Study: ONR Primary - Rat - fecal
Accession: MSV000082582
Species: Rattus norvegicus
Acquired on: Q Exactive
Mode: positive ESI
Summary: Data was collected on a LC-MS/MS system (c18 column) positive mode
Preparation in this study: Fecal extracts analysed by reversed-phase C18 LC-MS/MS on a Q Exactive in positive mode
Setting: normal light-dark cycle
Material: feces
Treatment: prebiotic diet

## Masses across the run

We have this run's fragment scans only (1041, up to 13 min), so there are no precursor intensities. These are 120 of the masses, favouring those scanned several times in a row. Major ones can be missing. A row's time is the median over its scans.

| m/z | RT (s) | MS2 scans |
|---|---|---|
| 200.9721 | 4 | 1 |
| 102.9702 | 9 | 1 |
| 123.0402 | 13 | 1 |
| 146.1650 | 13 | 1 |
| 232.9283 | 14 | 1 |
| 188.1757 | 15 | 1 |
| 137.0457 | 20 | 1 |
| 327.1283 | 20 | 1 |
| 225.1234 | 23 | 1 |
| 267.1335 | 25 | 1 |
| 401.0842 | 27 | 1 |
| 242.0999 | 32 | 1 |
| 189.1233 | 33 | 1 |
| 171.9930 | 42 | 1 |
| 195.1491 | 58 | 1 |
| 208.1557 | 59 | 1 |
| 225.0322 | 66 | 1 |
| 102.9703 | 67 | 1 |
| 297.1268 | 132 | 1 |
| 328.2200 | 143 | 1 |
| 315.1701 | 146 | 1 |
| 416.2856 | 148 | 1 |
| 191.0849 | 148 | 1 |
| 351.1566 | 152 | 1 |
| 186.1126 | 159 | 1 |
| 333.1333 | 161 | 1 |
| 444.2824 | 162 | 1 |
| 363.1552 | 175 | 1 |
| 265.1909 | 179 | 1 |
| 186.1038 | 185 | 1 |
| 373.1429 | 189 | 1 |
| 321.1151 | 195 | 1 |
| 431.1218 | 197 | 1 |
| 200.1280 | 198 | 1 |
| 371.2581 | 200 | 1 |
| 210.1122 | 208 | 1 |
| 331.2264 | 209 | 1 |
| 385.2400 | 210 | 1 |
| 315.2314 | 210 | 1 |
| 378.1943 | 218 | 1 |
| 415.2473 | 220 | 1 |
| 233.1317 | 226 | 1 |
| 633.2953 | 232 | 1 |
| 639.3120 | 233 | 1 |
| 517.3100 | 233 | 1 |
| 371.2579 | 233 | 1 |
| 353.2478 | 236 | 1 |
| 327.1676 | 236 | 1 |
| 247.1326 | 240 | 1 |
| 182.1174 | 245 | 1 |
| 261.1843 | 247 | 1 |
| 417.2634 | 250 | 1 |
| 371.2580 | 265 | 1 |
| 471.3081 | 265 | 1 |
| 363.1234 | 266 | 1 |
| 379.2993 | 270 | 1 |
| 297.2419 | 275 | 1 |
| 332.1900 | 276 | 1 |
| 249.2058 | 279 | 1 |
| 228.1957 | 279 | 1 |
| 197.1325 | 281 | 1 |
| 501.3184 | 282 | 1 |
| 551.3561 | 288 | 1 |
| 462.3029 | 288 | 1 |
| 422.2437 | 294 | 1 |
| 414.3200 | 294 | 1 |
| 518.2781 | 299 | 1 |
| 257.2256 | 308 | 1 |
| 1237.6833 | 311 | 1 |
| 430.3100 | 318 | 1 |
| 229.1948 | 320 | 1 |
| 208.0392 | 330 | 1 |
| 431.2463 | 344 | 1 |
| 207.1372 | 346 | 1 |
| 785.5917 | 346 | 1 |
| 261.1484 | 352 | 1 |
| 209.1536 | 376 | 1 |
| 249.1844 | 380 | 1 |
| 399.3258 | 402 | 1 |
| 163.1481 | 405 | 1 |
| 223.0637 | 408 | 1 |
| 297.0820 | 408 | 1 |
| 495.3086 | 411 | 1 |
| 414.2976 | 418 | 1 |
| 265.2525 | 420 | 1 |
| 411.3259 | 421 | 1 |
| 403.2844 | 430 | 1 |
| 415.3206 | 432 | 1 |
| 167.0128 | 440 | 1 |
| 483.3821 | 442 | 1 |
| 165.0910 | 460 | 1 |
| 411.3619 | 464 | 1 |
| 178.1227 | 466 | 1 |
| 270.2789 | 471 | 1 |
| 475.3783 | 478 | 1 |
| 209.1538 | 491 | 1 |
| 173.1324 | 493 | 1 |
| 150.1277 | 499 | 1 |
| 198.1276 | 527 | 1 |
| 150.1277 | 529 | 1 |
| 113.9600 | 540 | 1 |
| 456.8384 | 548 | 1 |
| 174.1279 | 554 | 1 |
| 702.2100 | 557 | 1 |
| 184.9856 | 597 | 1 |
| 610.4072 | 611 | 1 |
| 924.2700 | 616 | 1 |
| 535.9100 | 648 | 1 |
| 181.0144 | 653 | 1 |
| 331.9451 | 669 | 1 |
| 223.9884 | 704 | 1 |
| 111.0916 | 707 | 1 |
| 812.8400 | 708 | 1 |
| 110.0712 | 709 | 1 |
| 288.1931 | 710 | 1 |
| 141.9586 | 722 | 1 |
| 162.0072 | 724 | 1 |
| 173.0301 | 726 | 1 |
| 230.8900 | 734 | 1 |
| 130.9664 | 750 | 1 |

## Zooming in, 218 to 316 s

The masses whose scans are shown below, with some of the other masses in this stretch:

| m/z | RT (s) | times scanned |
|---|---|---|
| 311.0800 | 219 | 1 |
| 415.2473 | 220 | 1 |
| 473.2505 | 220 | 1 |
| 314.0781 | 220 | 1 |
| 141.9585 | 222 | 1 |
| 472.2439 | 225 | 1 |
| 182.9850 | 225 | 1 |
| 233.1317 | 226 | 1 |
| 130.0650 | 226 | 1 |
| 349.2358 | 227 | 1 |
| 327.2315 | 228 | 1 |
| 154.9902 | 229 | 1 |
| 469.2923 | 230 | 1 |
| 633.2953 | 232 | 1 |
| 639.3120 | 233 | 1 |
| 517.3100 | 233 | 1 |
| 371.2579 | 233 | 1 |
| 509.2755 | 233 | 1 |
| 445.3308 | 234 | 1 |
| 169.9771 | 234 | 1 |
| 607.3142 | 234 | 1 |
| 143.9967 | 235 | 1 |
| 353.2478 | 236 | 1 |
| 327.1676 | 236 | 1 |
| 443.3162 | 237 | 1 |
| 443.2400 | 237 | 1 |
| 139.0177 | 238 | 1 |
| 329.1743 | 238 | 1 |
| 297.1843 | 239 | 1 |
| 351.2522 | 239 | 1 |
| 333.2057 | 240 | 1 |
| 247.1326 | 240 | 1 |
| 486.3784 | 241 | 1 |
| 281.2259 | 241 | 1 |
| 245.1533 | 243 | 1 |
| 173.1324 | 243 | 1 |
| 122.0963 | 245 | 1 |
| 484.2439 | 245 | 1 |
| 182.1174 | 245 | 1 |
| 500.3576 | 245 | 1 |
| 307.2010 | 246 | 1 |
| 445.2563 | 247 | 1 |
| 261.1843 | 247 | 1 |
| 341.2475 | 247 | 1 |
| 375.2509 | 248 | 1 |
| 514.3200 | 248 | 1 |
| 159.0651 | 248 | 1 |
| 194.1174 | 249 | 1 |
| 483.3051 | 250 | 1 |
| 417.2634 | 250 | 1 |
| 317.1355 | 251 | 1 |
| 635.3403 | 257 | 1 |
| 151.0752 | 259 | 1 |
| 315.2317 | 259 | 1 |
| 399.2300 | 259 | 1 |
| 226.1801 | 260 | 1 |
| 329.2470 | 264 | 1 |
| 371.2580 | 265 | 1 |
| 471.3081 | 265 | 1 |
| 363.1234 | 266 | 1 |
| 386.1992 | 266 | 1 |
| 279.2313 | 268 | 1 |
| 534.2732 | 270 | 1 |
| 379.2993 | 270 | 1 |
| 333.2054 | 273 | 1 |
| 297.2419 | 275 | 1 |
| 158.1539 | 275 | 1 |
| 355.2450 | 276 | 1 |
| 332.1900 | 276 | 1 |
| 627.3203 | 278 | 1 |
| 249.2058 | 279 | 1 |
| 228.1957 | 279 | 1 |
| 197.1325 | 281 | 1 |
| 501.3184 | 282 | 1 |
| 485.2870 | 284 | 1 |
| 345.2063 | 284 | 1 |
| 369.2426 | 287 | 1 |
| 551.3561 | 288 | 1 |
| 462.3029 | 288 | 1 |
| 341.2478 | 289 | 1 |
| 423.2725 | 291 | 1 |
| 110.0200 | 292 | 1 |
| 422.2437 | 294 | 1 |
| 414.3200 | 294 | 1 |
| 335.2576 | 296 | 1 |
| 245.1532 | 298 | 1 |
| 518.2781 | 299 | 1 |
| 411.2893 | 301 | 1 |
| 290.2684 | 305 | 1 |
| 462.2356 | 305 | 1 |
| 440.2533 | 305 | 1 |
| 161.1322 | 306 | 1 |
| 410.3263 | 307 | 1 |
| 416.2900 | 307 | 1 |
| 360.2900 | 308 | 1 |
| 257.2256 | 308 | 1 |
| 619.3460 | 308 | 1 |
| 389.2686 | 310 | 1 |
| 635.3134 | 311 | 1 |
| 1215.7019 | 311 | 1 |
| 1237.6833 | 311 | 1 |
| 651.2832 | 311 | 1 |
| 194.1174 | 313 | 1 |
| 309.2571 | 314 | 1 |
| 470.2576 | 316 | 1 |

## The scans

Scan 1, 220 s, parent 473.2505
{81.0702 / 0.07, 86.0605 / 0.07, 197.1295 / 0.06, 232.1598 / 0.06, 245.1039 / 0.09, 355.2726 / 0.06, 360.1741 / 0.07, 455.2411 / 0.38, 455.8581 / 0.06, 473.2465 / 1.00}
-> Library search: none. No confident formula. Neutral losses: H2O to 455.2411. Low-mass fragments fit 86.0605 C4H8NO+, 81.0702 C6H9+.

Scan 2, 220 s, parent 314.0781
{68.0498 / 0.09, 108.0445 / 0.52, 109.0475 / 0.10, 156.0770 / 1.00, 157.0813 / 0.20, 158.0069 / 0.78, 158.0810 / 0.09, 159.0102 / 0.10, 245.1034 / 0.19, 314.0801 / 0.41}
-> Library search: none. No confident formula. Low-mass fragments fit 158.0810 C7H12NO3+, 156.0770 C6H10N3O2+, 108.0445 C6H6NO+, 68.0498 C4H6N+.

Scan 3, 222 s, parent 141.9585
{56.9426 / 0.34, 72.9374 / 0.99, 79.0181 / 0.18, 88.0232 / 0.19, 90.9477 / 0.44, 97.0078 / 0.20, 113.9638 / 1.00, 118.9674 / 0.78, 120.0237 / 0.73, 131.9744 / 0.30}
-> Likely inorganic or metal-containing ion.

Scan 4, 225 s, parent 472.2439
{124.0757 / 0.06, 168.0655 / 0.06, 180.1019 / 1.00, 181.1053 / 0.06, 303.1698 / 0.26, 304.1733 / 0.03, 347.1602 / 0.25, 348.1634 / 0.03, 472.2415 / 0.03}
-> Tentative composition C25H34N3O6+. This scan alone may not settle the call.
Annotated peaks: 124.0757 C7H10NO+; 168.0655 C8H10NO3+; 180.1019 C10H14NO2+; 303.1698 C17H23N2O3+; 347.1602 C18H23N2O5+; 472.2415 precursor

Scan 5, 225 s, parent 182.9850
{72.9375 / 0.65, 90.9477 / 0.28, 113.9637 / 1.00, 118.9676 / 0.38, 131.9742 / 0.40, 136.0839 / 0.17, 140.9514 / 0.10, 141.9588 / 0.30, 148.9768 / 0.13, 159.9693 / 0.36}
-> Likely inorganic or metal-containing ion.

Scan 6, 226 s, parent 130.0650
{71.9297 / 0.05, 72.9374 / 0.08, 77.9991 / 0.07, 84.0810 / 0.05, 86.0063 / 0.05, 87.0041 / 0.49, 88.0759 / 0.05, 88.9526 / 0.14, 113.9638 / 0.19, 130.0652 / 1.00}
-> Tentative composition C9H8N+. This ion alone may not settle the call.

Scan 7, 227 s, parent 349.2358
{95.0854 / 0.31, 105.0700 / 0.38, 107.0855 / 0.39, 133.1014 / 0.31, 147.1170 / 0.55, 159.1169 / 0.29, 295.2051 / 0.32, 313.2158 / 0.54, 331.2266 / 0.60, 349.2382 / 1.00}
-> [M+H]+ of C21H32O4; a weak lead is Alfadolone, CC12CC(=O)C3C(CCC4CC(O)CCC43C)C1CCC2C(=O)CO or something close to it. Likely class: Steroids and steroid derivatives.
Annotated peaks: 95.0854 C7H11+; 105.0700 C8H9+; 107.0855 C8H11+; 133.1014 C10H13+; 147.1170 C11H15+; 159.1169 C12H15+; 295.2051 C21H27O+ loss of 3 H2O; 313.2158 C21H29O2+ loss of 2 H2O; 331.2266 C21H31O3+ loss of H2O; 349.2382 precursor
Chance of each structure for C21H32O4 [M+H]+: 0.47 Alfadolone, CC12CC(=O)C3C(CCC4CC(O)CCC43C)C1CCC2C(=O)CO; 0.20 CC(=O)C1(O)CCC2C3CCC4CC(O)CCC4(C)C3C(=O)CC21C; 0.07 CC(=O)C1CCC2C3CCC4CC(O)C(O)CC4(C)C3C(=O)CC12C; 0.26 something else

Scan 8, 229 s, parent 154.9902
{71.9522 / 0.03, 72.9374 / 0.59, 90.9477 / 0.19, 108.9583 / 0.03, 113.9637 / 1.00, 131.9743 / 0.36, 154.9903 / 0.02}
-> Likely inorganic or metal-containing ion.

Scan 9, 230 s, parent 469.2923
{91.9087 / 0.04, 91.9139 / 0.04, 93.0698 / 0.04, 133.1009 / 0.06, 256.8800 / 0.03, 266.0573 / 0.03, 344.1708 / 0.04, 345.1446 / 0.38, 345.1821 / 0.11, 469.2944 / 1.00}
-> The ion is C27H42NaO5+. This ion alone may not settle the call.

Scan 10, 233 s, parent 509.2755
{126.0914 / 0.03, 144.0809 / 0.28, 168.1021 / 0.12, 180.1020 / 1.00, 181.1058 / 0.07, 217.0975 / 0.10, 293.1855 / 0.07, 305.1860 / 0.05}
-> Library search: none. Ranked ion formulas (unconfirmed): C28H37N4O5+ 0.31. Low-mass fragments fit 144.0809 C10H10N+.

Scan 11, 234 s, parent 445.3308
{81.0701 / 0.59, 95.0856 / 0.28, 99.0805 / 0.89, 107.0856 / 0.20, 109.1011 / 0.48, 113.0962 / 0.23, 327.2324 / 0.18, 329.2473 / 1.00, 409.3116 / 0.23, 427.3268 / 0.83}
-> Ion C28H45O4+, likely [M+H]+ of C28H44O4; structure open. Likely class: Steroids and steroid derivatives.
Annotated peaks: 81.0701 C6H9+; 95.0856 C7H11+; 99.0805 C6H11O+; 107.0856 C8H11+; 109.1011 C8H13+; 113.0962 C7H13O+; 327.2324 C22H31O2+; 329.2473 C22H33O2+; 409.3116 C28H41O2+ loss of 2 H2O

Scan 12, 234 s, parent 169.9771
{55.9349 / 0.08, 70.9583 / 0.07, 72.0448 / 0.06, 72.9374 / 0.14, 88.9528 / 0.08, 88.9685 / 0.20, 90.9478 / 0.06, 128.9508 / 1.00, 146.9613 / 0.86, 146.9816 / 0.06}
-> Likely inorganic or metal-containing ion.

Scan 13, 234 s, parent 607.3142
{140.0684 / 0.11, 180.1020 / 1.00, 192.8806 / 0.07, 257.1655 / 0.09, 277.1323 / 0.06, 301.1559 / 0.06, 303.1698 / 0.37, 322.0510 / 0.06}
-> Tentative composition C33H43N4O7+.
Annotated peaks: 180.1020 C10H14NO2+; 257.1655 C16H21N2O+; 301.1559 C17H21N2O3+; 303.1698 C17H23N2O3+

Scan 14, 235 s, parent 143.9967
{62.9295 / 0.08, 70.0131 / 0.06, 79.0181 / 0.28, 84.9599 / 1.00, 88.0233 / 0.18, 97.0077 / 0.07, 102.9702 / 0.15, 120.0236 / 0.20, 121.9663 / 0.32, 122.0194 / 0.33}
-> Likely inorganic or metal-containing ion. This scan alone may not settle the call.

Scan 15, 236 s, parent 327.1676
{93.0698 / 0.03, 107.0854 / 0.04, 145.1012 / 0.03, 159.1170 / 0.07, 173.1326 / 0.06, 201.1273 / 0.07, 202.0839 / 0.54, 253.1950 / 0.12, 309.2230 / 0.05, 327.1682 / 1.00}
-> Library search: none. No confident formula. Low-mass fragments fit 173.1326 C13H17+, 159.1170 C12H15+, 107.0854 C8H11+.

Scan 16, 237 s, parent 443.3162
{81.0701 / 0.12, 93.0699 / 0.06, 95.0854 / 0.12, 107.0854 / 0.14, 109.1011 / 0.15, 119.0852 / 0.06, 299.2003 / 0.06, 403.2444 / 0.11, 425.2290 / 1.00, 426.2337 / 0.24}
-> The ion is C28H43O4+. This scan alone may not settle the call.

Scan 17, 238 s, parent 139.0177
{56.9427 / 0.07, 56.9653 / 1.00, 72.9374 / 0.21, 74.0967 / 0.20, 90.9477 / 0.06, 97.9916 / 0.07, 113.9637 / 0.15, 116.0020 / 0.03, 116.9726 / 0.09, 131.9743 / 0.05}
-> Likely inorganic or metal-containing ion.

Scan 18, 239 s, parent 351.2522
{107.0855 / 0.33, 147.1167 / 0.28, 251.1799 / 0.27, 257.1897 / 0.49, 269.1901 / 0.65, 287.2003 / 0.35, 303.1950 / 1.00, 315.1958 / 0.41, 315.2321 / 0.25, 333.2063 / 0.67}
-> Tentative composition C21H35O4+.
Annotated peaks: 107.0855 C8H11+; 147.1167 C11H15+; 251.1799 C19H23+; 257.1897 C18H25O+; 269.1901 C19H25O+; 287.2003 C19H27O2+; 303.1950 C19H27O3+; 315.2321 C21H31O2+ loss of 2 H2O
Chance of each structure for C21H34O4 [M+H]+: 0.13 3alpha,20alpha,21-Trihydroxy-5beta-pregnane-11-one, CC12CC(=O)C3C(CCC4CC(O)CCC43C)C1CCC2C(O)CO; 0.06 Pregnanetriolone, CC(O)C1(O)CCC2C3CCC4CC(O)CCC4(C)C3C(=O)CC21C; 0.81 something else

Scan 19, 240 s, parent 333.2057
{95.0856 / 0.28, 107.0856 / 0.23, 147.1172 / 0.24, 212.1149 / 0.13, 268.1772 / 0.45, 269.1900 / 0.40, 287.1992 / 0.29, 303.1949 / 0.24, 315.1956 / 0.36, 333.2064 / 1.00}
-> Ion C20H29O4+, likely [M+H]+ of C20H28O4; structure open. This scan alone may not settle the call.
Annotated peaks: 95.0856 C7H11+; 107.0856 C8H11+; 147.1172 C11H15+; 269.1900 C19H25O+ loss of CH2O2 + H2O; 303.1949 C19H27O3+ loss of CH2O; 315.1956 C20H27O3+ loss of H2O; 333.2064 precursor

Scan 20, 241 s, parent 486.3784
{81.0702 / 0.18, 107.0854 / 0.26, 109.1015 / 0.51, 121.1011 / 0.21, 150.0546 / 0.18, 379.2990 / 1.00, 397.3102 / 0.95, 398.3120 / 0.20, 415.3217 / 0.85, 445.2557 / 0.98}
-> Ion C27H52NO6+, likely [M+NH4]+ of C27H48O6; structure open. Likely class: Steroids and steroid derivatives.
Annotated peaks: 81.0702 C6H9+; 107.0854 C8H11+; 109.1015 C8H13+; 121.1011 C9H13+; 150.0546 C8H8NO2+; 397.3102 C27H41O2+; 415.3217 C27H43O3+

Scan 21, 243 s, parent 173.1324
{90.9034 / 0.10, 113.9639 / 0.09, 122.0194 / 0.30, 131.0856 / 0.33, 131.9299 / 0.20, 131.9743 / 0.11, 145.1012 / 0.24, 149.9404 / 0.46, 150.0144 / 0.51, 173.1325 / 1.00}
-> The ion is C13H17+. This scan alone may not settle the call.

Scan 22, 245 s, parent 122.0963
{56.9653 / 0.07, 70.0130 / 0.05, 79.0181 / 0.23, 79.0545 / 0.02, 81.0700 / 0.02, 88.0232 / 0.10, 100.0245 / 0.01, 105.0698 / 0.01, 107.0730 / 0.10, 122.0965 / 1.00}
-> Ion C8H12N+, likely [M+H]+ of C8H11N; structure open.

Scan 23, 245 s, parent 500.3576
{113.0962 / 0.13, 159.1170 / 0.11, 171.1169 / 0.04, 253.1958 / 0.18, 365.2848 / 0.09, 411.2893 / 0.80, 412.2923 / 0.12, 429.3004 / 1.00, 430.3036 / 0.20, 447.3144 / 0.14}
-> [M+NH4]+ of C27H46O7; a weak lead is CC(CCC(=O)C(O)C(O)CO)C1CCC2C3C(O)CC4CC(O)CCC4(C)C3CC(O)C12C or something close to it. Likely class: Steroids and steroid derivatives.
Annotated peaks: 113.0962 C7H13O+; 159.1170 C12H15+; 171.1169 C13H15+; 253.1958 C19H25+; 365.2848 C26H37O+; 411.2893 C27H39O3+; 429.3004 C27H41O4+

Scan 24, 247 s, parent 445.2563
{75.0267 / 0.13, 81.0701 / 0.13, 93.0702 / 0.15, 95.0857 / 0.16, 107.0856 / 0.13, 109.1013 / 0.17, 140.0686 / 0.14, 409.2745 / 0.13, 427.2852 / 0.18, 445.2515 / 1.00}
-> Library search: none. No confident formula. Low-mass fragments fit 109.1013 C8H13+, 107.0856 C8H11+, 95.0857 C7H11+, 93.0702 C7H9+, 81.0701 C6H9+.

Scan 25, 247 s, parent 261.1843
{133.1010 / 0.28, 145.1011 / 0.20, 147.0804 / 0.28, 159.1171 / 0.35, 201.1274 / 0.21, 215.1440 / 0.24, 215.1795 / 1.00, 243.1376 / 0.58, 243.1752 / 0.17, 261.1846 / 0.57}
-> Ion C17H25O2+, likely [M+H]+ of C17H24O2; structure open.
Annotated peaks: 133.1010 C10H13+; 145.1011 C11H13+; 147.0804 C10H11O+; 159.1171 C12H15+; 201.1274 C14H17O+ loss of C3H8O; 215.1440 C15H19O+ loss of C2H6O; 215.1795 C16H23+ loss of CH2O2; 243.1752 C17H23O+ loss of H2O; 261.1846 precursor

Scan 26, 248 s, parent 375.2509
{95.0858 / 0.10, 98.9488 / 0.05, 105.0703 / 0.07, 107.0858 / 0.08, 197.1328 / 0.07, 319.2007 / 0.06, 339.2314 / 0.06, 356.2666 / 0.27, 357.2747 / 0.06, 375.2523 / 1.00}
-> Tentative composition C21H36NaO4+. This scan alone may not settle the call.

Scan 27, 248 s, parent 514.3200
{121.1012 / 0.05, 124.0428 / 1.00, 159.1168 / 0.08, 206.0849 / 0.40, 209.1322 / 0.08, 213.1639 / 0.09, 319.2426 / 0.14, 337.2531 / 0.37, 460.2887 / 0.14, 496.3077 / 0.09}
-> [M+H]+ of C27H47NO6S; a weak lead is CC(CCC(=O)NCCS(C)(=O)=O)C1CCC2C3C(O)CC4CC(O)CCC4(C)C3CC(O)C12C or something close to it. Likely class: Steroids and steroid derivatives.
Annotated peaks: 121.1012 C9H13+; 124.0428 C3H10NO2S+; 159.1168 C12H15+; 206.0849 C8H16NO3S+; 209.1322 C16H17+; 213.1639 C16H21+; 319.2426 C24H31+; 337.2531 C24H33O+; 460.2887 C27H42NO3S+ loss of 3 H2O; 496.3077 C27H46NO5S+ loss of H2O
Chance of each structure for C27H47NO6S [M+H]+: 0.25 CC(CCC(=O)NCCS(C)(=O)=O)C1CCC2C3C(O)CC4CC(O)CCC4(C)C3CC(O)C12C; 0.06 CC(CCC(=O)NCCS(C)(=O)=O)C1CCC2C3C(O)C(O)C4CC(O)CCC4(C)C3CCC12C (in silico); 0.69 something else

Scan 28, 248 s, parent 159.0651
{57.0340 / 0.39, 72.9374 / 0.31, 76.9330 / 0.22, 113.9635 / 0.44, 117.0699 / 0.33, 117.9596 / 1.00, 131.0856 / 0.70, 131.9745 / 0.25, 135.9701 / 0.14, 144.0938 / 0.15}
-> Tentative composition C7H11O4+. This scan alone may not settle the call.

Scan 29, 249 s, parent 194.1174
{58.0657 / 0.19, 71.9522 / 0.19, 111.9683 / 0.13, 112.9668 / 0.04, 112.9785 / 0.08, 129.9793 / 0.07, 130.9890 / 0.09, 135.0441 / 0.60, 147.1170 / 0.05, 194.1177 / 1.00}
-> Ion C11H16NO2+, likely [M]+ of C11H16NO2; structure open.
Annotated peaks: 58.0657 C3H8N+; 135.0441 C8H7O2+ loss of C3H9N; 194.1177 precursor
Chance of each structure for C11H16NO2 [M]+: 0.48 (4-carboxyphenyl)methyl-trimethylazanium, C[N+](C)(C)Cc1ccc(C(=O)O)cc1; 0.03 (3-carboxyphenyl)methyl-trimethylazanium, C[N+](C)(C)Cc1cccc(C(=O)O)c1; 0.49 something else

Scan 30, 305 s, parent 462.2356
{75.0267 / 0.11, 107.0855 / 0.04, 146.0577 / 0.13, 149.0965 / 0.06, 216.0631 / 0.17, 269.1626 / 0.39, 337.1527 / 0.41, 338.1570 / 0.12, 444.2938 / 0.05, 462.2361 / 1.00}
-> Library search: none. No confident formula. Low-mass fragments fit 149.0965 C10H13O+, 107.0855 C8H11+.

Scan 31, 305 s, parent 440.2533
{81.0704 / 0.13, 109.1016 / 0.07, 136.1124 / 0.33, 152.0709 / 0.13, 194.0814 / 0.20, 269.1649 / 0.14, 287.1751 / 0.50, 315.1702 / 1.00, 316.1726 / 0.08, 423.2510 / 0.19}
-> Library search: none. No confident formula. Low-mass fragments fit 152.0709 C8H10NO2+, 136.1124 C9H14N+, 109.1016 C8H13+, 81.0704 C6H9+.

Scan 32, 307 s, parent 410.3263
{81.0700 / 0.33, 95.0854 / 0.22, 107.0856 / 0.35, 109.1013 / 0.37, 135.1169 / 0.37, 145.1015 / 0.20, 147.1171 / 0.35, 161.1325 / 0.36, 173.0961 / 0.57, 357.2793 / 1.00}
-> Likely Hyodeoxycholic acid, CC(CCC(=O)O)C1CCC2C3CC(O)C4CC(O)CCC4(C)C3CCC12C or a close isomer (C24H40O4, [M+NH4]+). Likely class: Steroids and steroid derivatives.
Annotated peaks: 81.0700 C6H9+; 95.0854 C7H11+; 107.0856 C8H11+; 109.1013 C8H13+; 135.1169 C10H15+; 145.1015 C11H13+; 147.1171 C11H15+; 161.1325 C12H17+; 173.0961 C12H13O+; 357.2793 C24H37O2+ loss of 2 H2O + NH3
Chance of each structure for C24H40O4 [M+NH4]+: 0.14 Hyodeoxycholic acid, CC(CCC(=O)O)C1CCC2C3CC(O)C4CC(O)CCC4(C)C3CCC12C; 0.11 11beta,12beta-Dihydroxy-5beta-cholan-24-oic Acid, CC(CCC(=O)O)C1CCC2C3CCC4CCCCC4(C)C3C(O)C(O)C12C; 0.06 CC(CCC(=O)O)C1CCC2C3CCC4CC(O)CCC4(C)C3C(O)CC12C; 0.04 1beta,3alpha-Dihydroxy-5beta-cholan-24-oic Acid, CC(CCC(=O)O)C1CCC2C3CCC4CC(O)CC(O)C4(C)C3CCC12C; 0.03 CC1C(O)C2C3CCC(CCCC(=O)O)C3(C)CCC2C2(C)CCC(O)CC12; 0.62 something else

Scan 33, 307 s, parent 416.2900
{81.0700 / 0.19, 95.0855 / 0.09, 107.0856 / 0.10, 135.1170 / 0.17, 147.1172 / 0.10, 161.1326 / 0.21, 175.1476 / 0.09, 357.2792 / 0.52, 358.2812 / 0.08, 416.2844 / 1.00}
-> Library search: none. Ranked ion formulas (unconfirmed): C24H38N3O3+ 0.22. Low-mass fragments fit 161.1326 C12H17+, 147.1172 C11H15+, 135.1170 C10H15+, 107.0856 C8H11+, 95.0855 C7H11+, 81.0700 C6H9+.

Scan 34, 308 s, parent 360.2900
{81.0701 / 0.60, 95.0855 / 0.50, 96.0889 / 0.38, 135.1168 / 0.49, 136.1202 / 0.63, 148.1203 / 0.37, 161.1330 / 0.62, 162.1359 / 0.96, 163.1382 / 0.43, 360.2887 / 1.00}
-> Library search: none. No confident formula. Low-mass fragments fit 161.1330 C12H17+, 135.1168 C10H15+, 95.0855 C7H11+, 81.0701 C6H9+.

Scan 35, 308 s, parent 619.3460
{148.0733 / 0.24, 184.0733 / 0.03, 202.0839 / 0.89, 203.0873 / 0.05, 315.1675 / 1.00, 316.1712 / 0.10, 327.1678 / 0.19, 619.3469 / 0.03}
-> [M+Na]+ of C33H48N4O6, probably Stercobilinogen, CCC1C(=O)NC(Cc2[nH]c(Cc3[nH]c(CC4NC(=O)C(C)C4CC)c(C)c3CCC(=O)O)c(CCC(=O)O)c2C)C1C.
Annotated peaks: 148.0733 C7H11NNaO+; 202.0839 C10H13NNaO2+; 327.1678 C17H24N2NaO3+; 619.3469 precursor
Chance of each structure for C33H48N4O6 [M+Na]+: 0.77 Stercobilinogen, CCC1C(=O)NC(Cc2[nH]c(Cc3[nH]c(CC4NC(=O)C(C)C4CC)c(C)c3CCC(=O)O)c(CCC(=O)O)c2C)C1C; 0.23 something else

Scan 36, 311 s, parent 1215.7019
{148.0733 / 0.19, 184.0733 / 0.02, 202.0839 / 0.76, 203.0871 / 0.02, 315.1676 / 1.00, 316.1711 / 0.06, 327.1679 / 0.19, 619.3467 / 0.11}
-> Appears at about the same time as scan 35, and the two masses fit one molecule, C33H48N4O6, as [M+Na]+ there and [2M+Na]+ here. So this ion is probably C66H96N8NaO12+.
Annotated peaks: 148.0733 C7H11NNaO+

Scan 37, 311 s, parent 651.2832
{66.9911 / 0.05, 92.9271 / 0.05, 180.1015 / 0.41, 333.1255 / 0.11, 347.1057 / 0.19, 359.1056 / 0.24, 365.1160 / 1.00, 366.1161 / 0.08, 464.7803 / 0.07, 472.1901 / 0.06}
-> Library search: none. Ranked ion formulas (unconfirmed): C40H40N2NaO5+ 0.56. Top candidate: [M+Na]+ of C40H40N2O5. Under C40H40N2NaO5+: assigned ions: 365.1160 C23H18NaO3+, 333.1255 C23H18NaO+, 180.1015 C10H14NO2+.

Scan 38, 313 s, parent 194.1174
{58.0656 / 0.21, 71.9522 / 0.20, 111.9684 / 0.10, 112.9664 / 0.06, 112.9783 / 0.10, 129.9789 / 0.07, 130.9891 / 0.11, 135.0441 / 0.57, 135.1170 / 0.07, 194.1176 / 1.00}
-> Ion C11H16NO2+, likely [M]+ of C11H16NO2; structure open.
Annotated peaks: 58.0656 C3H8N+; 135.0441 C8H7O2+ loss of C3H9N; 135.1170 C10H15+ loss of CHNO2; 194.1176 precursor
Chance of each structure for C11H16NO2 [M]+: 0.48 (4-carboxyphenyl)methyl-trimethylazanium, C[N+](C)(C)Cc1ccc(C(=O)O)cc1; 0.03 (3-carboxyphenyl)methyl-trimethylazanium, C[N+](C)(C)Cc1cccc(C(=O)O)c1; 0.49 something else

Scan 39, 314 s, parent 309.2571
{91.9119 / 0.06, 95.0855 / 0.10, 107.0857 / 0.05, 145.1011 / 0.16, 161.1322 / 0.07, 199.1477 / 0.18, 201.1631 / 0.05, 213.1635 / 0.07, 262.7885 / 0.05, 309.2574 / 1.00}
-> The ion is C23H33+. This scan alone may not settle the call.
Annotated peaks: 95.0855 C7H11+; 107.0857 C8H11+; 145.1011 C11H13+; 161.1322 C12H17+; 199.1477 C15H19+; 201.1631 C15H21+; 213.1635 C16H21+ loss of C7H12; 309.2574 precursor

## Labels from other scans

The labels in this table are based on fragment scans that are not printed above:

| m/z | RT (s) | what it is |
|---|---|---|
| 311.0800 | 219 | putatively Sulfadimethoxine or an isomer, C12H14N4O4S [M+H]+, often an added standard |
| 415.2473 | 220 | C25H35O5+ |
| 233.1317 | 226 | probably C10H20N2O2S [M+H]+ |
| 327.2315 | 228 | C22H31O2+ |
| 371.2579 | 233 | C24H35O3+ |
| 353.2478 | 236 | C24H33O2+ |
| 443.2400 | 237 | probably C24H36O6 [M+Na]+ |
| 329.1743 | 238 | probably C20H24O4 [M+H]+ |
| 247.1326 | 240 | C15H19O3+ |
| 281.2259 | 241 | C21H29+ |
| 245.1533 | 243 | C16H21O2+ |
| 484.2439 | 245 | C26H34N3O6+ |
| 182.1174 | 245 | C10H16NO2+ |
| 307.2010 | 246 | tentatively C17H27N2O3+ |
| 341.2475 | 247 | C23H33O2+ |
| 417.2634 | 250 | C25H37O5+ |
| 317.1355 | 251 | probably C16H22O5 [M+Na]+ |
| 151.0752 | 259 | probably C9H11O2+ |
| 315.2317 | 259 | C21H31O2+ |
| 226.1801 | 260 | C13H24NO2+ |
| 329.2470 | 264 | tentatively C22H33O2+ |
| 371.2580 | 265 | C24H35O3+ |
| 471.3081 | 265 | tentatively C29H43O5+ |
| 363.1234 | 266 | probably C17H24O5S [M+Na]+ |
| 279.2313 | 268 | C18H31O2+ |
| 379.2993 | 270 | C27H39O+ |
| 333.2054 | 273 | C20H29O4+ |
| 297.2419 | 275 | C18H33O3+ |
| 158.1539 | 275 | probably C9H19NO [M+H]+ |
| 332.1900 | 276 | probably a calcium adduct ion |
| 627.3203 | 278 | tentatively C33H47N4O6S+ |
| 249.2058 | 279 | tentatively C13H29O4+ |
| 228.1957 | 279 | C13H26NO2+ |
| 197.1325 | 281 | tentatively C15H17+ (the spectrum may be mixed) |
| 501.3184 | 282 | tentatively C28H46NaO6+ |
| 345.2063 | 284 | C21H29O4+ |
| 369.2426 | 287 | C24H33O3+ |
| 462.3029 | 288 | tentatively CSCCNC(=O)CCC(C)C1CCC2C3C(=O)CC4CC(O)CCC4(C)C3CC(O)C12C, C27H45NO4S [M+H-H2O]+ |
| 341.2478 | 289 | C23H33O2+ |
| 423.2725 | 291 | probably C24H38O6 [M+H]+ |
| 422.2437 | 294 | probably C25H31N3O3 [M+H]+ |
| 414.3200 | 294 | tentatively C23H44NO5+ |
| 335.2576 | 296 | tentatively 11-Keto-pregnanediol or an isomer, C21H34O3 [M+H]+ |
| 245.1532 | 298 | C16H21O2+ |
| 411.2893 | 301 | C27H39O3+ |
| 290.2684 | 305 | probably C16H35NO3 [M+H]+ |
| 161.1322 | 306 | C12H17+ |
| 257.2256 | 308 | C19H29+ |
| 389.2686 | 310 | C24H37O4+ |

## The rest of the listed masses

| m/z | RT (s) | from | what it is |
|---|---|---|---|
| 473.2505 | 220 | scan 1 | unknown |
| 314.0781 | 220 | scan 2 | unknown |
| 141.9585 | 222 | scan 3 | probably an inorganic or metal-containing ion |
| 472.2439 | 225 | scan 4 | tentatively C25H34N3O6+ |
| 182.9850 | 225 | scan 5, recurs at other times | probably an inorganic or metal-containing ion (perhaps background, or a peak's tail) |
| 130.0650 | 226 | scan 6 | tentatively C9H8N+ |
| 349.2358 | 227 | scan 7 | tentatively Alfadolone or an isomer, C21H32O4 [M+H]+ |
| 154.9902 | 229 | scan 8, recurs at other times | probably an inorganic or metal-containing ion (perhaps background, or a peak's tail) |
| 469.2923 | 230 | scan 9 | probably C27H42NaO5+ |
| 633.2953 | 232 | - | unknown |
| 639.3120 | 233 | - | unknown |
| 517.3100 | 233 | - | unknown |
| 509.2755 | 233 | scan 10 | unknown |
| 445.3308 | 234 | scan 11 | probably C28H44O4 [M+H]+ |
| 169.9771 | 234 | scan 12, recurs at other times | probably an inorganic or metal-containing ion (perhaps background, or a peak's tail) |
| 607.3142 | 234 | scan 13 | tentatively C33H43N4O7+ |
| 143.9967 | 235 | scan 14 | probably an inorganic or metal-containing ion |
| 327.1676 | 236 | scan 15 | unknown |
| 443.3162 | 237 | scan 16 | probably C28H43O4+ |
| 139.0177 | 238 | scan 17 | probably an inorganic or metal-containing ion |
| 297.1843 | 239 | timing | probably [M+H-2H2O]+ of the molecule that gives 333.2057 (C20H28O4) |
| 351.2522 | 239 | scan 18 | tentatively C21H35O4+ |
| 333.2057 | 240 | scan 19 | probably C20H28O4 [M+H]+ |
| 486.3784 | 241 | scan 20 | probably C27H48O6 [M+NH4]+ |
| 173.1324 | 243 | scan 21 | probably C13H17+ |
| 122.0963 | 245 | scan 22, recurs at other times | probably C8H11N [M+H]+ (perhaps background, or a peak's tail) |
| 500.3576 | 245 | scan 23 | tentatively CC(CCC(=O)C(O)C(O)CO)C1CCC2C3C(O)CC4CC(O)CCC4(C)C3CC(O)C12C or an isomer, C27H46O7 [M+NH4]+ |
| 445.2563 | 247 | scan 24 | unknown |
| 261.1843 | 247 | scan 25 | probably C17H24O2 [M+H]+ |
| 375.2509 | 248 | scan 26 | tentatively C21H36NaO4+ |
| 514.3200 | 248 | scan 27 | tentatively CC(CCC(=O)NCCS(C)(=O)=O)C1CCC2C3C(O)CC4CC(O)CCC4(C)C3CC(O)C12C or an isomer, C27H47NO6S [M+H]+ |
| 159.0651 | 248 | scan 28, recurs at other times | tentatively C7H11O4+ (perhaps background, or a peak's tail) |
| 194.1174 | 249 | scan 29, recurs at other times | probably C11H16NO2 [M]+ (perhaps background, or a peak's tail) |
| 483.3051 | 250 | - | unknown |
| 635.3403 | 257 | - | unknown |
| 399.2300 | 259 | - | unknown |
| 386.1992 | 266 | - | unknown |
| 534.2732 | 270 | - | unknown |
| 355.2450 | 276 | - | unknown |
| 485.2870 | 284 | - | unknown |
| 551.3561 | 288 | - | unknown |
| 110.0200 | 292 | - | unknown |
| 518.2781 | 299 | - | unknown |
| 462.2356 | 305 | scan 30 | unknown |
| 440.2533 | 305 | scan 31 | unknown |
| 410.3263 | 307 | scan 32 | likely Hyodeoxycholic acid or an isomer, C24H40O4 [M+NH4]+ |
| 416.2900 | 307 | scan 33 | unknown |
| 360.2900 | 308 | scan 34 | unknown |
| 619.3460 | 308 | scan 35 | likely Stercobilinogen, C33H48N4O6 [M+Na]+ |
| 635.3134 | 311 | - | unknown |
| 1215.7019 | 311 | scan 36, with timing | probably [2M+Na]+ of the molecule that gives 619.3460 (likely Stercobilinogen) |
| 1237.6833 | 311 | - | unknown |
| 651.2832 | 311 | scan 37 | unknown |
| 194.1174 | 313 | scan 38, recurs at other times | probably C11H16NO2 [M]+ (perhaps background, or a peak's tail) |
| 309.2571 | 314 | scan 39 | probably C23H33+ |
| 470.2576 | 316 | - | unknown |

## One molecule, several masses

- At 240 s, 2 masses probably come from one molecule, C20H28O4: 333.2057 [M+H]+ and 297.1843 [M+H-2H2O]+.
- At 308 s, 2 masses probably come from one molecule, likely Stercobilinogen (C33H48N4O6): 619.3460 [M+Na]+ and 1215.7019 [2M+Na]+.